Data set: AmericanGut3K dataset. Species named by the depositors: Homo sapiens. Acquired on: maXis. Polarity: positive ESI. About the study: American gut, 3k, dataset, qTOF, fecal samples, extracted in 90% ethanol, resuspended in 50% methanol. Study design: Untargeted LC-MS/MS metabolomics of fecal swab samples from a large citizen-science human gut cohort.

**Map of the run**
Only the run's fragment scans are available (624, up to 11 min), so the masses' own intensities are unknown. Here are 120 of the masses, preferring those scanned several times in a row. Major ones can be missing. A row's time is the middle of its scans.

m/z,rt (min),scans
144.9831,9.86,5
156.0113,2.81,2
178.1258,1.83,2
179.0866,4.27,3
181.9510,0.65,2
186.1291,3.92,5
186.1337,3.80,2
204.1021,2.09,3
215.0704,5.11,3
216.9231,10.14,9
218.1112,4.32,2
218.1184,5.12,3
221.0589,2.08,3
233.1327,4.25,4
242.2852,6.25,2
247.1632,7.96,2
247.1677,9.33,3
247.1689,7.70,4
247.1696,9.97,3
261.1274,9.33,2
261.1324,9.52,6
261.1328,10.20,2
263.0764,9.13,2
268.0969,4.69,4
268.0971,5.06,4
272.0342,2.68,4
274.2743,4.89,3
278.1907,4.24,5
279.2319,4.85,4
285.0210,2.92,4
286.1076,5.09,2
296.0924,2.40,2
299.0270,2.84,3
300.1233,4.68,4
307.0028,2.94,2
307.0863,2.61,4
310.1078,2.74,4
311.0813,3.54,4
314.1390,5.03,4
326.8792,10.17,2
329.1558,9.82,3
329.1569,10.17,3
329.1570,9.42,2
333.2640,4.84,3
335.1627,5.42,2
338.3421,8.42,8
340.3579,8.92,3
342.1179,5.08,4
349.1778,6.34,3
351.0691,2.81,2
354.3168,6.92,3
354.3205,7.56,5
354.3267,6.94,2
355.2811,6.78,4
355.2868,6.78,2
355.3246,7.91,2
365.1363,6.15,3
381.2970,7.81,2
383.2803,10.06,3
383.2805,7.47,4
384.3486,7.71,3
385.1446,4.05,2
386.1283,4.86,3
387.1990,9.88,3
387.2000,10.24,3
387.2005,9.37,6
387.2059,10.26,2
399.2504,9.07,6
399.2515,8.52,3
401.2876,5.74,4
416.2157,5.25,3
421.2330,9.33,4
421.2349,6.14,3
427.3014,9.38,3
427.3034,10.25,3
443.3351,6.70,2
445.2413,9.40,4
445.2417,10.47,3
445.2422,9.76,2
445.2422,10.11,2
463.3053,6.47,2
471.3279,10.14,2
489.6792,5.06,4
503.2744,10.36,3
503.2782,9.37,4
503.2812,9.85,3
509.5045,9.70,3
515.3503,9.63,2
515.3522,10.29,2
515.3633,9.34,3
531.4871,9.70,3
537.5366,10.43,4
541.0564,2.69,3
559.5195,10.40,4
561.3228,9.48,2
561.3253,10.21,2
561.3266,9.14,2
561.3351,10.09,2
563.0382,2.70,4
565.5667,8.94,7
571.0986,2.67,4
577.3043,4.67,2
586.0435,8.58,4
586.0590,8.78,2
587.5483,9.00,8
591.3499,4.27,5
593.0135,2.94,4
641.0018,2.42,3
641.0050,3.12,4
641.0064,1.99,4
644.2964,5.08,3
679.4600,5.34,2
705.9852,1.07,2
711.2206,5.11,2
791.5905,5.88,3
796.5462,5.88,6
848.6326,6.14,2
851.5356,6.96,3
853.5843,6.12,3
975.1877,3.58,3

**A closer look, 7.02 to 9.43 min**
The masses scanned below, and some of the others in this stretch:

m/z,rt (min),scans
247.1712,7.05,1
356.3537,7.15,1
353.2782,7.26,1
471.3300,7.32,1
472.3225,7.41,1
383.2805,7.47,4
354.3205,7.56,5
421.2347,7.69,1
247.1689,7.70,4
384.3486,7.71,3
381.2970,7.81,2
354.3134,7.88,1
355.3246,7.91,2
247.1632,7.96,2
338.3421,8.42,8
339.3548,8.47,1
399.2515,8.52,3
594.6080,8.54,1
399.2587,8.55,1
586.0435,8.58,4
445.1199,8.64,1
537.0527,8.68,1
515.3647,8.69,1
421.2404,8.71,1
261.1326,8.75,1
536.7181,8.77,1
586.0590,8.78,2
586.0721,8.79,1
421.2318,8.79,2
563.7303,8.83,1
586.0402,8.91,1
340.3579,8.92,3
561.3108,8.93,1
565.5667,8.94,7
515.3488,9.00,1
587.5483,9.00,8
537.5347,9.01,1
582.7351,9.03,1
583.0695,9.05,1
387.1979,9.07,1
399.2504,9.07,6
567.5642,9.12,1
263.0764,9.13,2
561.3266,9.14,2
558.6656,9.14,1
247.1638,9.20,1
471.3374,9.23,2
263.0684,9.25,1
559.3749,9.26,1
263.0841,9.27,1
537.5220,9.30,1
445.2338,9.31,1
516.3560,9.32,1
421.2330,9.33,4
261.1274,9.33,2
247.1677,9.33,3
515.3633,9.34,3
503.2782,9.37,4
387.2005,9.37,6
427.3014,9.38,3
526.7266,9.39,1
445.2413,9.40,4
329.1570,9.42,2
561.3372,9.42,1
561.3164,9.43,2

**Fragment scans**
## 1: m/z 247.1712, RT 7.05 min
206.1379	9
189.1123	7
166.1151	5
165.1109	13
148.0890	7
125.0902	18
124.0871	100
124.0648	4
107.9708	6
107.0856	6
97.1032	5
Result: Best ion formula, uncertain: C16H23O2+. (p = 0.54).
Peak formulas, by exact mass: 107.0856 C8H11+

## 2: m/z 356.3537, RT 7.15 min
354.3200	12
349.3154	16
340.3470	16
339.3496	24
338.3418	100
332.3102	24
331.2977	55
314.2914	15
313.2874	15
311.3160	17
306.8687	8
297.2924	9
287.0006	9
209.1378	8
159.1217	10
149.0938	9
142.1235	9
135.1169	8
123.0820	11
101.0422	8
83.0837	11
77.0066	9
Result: Best ion formula, uncertain: C22H46NO2+. Much of the strong signal is not assigned to this ion.

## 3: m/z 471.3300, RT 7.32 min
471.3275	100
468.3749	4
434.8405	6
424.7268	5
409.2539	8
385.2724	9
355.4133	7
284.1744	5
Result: Best ion formula, uncertain: C24H48NaO7+. This ion alone may not settle the call.

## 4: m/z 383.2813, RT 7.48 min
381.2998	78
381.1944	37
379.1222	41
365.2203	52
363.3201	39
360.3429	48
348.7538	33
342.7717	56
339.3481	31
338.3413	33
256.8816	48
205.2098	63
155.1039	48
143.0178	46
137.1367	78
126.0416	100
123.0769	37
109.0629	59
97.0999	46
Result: Best ion formula, uncertain: C22H39O5+. This scan alone may not settle the call.

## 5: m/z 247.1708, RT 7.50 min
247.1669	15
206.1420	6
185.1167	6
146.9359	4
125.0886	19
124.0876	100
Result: The ion at 124.0876 would be the monomer if this is a proton-bound dimer. Formula candidates: C16H23O2+, score 0.27. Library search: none.

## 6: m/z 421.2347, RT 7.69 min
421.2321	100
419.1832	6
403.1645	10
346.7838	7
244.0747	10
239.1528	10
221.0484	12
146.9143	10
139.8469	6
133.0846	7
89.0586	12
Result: Best ion formula, uncertain: C18H39NaO7P+. This scan alone may not settle the call.

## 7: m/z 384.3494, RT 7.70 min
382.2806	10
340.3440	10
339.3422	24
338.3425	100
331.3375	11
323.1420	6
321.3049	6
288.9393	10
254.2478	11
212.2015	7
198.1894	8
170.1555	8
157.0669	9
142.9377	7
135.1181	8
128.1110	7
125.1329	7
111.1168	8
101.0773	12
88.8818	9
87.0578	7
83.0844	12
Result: Ion C23H46NO3+, likely [M+H]+ of C23H45NO3; structure open. This scan alone may not settle the call. (p = 0.74).
Peak formulas, by exact mass: 83.0844 C6H11+ | 111.1168 C8H15+ | 125.1329 C9H17+ | 212.2015 C13H26NO+ | 254.2478 C16H32NO+ | 338.3425 C22H44NO+

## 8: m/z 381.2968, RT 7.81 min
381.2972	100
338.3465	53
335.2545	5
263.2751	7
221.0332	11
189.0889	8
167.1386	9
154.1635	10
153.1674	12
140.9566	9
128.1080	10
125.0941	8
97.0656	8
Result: Best ion formula, uncertain: C21H42NaO4+. This scan alone may not settle the call.

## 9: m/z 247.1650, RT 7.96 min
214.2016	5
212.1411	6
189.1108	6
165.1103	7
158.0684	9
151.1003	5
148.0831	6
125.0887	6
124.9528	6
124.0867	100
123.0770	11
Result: Best ion formula, uncertain: C12H19N6+. This scan alone may not settle the call. (p = 0.82).
Peak formulas, by exact mass: 124.0867 C6H10N3+

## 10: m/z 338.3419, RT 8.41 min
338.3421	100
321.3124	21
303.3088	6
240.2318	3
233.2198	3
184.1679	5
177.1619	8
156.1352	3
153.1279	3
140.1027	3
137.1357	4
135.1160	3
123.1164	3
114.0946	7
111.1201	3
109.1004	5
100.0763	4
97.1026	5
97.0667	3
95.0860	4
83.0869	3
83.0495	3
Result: Probably FA 22:1 amide, C22H43NO, as [M+H]+.

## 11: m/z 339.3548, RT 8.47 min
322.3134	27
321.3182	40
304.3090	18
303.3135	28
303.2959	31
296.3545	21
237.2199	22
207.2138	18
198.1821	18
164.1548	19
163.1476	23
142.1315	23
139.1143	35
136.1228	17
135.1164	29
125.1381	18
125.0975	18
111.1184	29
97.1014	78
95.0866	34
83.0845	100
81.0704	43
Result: Fragments with one fitting formula: 135.1164 C10H15+, 97.1014 C7H13+, 83.0845 C6H11+, 81.0704 C6H9+. No confident formula. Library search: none.

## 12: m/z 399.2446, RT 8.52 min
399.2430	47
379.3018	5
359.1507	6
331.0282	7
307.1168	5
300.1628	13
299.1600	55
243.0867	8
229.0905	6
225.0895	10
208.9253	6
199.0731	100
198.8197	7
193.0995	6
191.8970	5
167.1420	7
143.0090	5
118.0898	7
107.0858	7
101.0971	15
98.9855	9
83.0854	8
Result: Fragments with one fitting formula: 107.0858 C8H11+, 83.0854 C6H11+. No confident formula. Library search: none.

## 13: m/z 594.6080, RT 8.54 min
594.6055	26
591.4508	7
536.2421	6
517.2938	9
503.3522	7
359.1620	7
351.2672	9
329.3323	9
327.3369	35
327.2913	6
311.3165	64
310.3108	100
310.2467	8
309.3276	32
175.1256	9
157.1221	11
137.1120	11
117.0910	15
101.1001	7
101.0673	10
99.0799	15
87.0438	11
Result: Fragments with one fitting formula: 117.0910 C6H13O2+, 87.0438 C4H7O2+. No confident formula. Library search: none.

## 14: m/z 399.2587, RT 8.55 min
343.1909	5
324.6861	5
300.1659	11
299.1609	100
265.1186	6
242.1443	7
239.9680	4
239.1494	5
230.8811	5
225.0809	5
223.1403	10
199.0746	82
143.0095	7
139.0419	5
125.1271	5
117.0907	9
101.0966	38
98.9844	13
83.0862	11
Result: Fragments with one fitting formula: 101.0966 C6H13O+, 83.0862 C6H11+. No confident formula. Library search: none.

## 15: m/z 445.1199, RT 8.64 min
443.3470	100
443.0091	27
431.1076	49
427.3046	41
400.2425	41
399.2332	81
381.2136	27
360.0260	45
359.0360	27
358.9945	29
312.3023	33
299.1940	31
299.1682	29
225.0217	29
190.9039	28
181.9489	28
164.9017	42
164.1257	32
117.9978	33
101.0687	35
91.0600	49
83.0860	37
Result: Best ion formula, uncertain: C20H26KN2O5S+. This scan alone may not settle the call.

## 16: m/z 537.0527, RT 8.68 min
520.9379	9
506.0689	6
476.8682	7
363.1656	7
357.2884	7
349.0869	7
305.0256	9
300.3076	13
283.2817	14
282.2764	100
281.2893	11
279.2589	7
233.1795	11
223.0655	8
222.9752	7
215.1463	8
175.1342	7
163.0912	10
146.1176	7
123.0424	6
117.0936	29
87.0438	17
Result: Fragments with one fitting formula: 146.1176 C7H16NO2+, 87.0438 C4H7O2+. No confident formula. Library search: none.

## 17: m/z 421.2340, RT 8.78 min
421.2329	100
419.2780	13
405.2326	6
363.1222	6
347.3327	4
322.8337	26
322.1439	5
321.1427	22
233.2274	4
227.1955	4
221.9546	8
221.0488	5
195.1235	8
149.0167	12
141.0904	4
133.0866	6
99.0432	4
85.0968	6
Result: Best ion formula, uncertain: C18H39NaO7P+.

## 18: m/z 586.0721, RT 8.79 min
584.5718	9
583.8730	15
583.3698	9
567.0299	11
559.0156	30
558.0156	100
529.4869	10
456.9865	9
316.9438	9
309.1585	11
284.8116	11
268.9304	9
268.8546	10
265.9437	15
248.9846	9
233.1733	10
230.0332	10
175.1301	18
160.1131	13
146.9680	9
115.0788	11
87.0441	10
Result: Fragments with one fitting formula: 87.0441 C4H7O2+. No confident formula. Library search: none.

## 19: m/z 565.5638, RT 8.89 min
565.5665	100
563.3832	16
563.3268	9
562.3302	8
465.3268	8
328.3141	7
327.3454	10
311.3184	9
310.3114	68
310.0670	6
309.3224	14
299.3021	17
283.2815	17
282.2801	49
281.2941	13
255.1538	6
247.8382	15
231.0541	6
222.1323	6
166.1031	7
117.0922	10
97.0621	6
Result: Best ion formula, uncertain: C36H73N2O2+. This scan alone may not settle the call. (p = 0.82).
Chance of each structure for C36H72N2O2 [M+H]+: N-[2-(hexadecanoylamino)ethyl]octadecanamide, CCCCCCCCCCCCCCCCCC(=O)NCCNC(=O)CCCCCCCCCCCCCCC: 21% | N-[4-(hexadecanoylamino)butyl]hexadecanamide, CCCCCCCCCCCCCCCC(=O)NCCCCNC(=O)CCCCCCCCCCCCCCC: 12% | other: 67%
Peak formulas, by exact mass: 281.2941 C18H37N2+ | 282.2801 C18H36NO+ | 310.3114 C20H40NO+ | 565.5665 C36H73N2O2+ (precursor)

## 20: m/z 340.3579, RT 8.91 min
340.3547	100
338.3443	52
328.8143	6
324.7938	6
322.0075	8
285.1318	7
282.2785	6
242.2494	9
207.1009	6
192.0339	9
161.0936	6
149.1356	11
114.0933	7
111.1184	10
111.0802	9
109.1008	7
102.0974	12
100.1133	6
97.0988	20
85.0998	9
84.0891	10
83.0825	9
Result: Best ion formula, uncertain: C22H46NO+. This scan alone may not settle the call.

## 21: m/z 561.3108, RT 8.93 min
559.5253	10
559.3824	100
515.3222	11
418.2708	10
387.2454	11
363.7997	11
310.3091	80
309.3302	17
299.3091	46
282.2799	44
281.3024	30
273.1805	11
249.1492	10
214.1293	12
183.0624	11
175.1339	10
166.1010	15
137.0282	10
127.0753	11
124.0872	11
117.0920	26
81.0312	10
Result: Fragments with one fitting formula: 127.0753 C7H11O2+. No confident formula. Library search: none.

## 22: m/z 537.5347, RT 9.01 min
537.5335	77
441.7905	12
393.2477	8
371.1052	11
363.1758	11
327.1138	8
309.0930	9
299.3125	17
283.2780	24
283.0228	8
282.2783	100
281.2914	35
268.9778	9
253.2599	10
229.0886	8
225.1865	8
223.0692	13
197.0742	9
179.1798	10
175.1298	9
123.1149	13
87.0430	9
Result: Best ion formula, uncertain: C34H69N2O2+.

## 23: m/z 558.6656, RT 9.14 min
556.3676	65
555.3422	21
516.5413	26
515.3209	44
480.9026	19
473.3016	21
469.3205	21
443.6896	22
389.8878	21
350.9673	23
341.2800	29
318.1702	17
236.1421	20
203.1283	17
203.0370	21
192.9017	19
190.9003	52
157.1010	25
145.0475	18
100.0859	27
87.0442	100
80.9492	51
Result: Fragments with one fitting formula: 157.1010 C12H13+, 100.0859 C4H10N3+, 87.0442 C4H7O2+. No confident formula. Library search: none.

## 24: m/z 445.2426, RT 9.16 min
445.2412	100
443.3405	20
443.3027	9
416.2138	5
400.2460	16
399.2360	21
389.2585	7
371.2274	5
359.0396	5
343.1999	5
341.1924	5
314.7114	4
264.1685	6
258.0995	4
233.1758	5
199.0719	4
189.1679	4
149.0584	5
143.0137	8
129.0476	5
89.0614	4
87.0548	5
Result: Precursor loses CH2O2 to 399.2360. Fragments with one fitting formula: 87.0548 C3H7N2O+. No confident formula. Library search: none.

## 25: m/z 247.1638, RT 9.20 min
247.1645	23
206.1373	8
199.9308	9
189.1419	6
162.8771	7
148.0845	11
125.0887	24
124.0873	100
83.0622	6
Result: Best ion formula, uncertain: C11H23N2O4+. This scan alone may not settle the call. (p = 0.67).
Peak formulas, by exact mass: 206.1373 C9H20NO4+ | 247.1645 C11H23N2O4+ (precursor)

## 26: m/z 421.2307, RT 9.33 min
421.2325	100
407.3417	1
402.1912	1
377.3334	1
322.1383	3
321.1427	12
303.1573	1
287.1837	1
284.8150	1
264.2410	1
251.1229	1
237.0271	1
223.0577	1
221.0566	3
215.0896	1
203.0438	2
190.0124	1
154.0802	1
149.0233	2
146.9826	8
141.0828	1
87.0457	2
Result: Tentatively Tri(butoxyethyl)phosphate, CCCCOCCOP(=O)(OCCOCCCC)OCCOCCCC (C18H39O7P, [M+Na]+).

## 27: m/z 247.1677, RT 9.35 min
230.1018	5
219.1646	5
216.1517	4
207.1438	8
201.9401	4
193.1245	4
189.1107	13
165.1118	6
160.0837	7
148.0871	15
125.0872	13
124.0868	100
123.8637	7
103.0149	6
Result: Ion formula C12H19N6+; adduct and structure open. This scan alone may not settle the call. (p = 0.95).
Peak formulas, by exact mass: 124.0868 C6H10N3+ | 148.0871 C8H10N3+

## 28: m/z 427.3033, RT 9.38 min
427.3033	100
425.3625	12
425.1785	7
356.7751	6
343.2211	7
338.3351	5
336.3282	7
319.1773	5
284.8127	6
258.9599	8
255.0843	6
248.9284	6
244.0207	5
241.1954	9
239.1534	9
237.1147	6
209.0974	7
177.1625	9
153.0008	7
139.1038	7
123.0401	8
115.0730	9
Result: Best ion formula, uncertain: C22H44NaO6+. This scan alone may not settle the call.

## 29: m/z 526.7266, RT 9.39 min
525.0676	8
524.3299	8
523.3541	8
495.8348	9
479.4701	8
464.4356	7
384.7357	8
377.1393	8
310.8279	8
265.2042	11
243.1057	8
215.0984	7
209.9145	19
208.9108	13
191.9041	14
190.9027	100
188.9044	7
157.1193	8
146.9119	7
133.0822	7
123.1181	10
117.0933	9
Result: Reads as inorganic or metal-containing ion. This scan alone may not settle the call. (p = 0.78)

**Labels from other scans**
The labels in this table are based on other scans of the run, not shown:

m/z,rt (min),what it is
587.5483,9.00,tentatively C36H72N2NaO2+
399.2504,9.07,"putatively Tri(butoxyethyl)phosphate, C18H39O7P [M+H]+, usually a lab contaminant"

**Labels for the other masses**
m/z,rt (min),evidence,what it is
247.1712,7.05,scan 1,tentatively C16H23O2+
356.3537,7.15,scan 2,tentatively C22H46NO2+ (the spectrum may be mixed)
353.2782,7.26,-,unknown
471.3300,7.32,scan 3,tentatively C24H48NaO7+
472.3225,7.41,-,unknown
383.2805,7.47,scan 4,tentatively C22H39O5+
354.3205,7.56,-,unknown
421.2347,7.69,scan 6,tentatively C18H39NaO7P+
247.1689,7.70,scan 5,unknown
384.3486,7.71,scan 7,probably C23H45NO3 [M+H]+
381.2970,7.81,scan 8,tentatively C21H42NaO4+
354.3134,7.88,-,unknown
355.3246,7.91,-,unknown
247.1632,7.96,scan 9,tentatively C12H19N6+
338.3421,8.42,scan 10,"likely FA 22:1 amide, C22H43NO [M+H]+, usually a lab contaminant"
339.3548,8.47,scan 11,unknown
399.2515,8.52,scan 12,unknown
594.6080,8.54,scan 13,unknown
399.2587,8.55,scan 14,unknown
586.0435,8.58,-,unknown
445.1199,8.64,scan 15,tentatively C20H26KN2O5S+
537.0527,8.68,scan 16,unknown
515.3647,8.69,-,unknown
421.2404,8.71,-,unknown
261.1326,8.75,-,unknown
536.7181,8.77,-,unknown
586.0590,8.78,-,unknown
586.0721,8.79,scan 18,unknown
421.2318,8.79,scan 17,tentatively C18H39NaO7P+
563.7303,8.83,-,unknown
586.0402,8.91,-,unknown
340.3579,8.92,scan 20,tentatively C22H46NO+
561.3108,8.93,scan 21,unknown
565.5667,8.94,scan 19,tentatively C36H73N2O2+
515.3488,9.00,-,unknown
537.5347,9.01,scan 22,tentatively C34H69N2O2+
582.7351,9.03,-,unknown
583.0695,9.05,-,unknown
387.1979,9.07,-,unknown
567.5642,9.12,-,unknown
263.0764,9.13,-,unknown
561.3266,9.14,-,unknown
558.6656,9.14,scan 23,unknown
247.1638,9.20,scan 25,tentatively C11H23N2O4+
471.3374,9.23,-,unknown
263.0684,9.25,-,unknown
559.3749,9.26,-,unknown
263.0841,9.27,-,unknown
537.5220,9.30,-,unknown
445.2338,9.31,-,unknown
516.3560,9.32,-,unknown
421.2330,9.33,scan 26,"tentatively Tri(butoxyethyl)phosphate, C18H39O7P [M+Na]+, usually a lab contaminant"
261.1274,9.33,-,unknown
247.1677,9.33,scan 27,probably C12H19N6+
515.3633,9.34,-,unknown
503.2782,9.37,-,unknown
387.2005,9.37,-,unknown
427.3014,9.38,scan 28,tentatively C22H44NaO6+
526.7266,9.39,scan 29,probably an inorganic or metal-containing ion
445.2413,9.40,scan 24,unknown
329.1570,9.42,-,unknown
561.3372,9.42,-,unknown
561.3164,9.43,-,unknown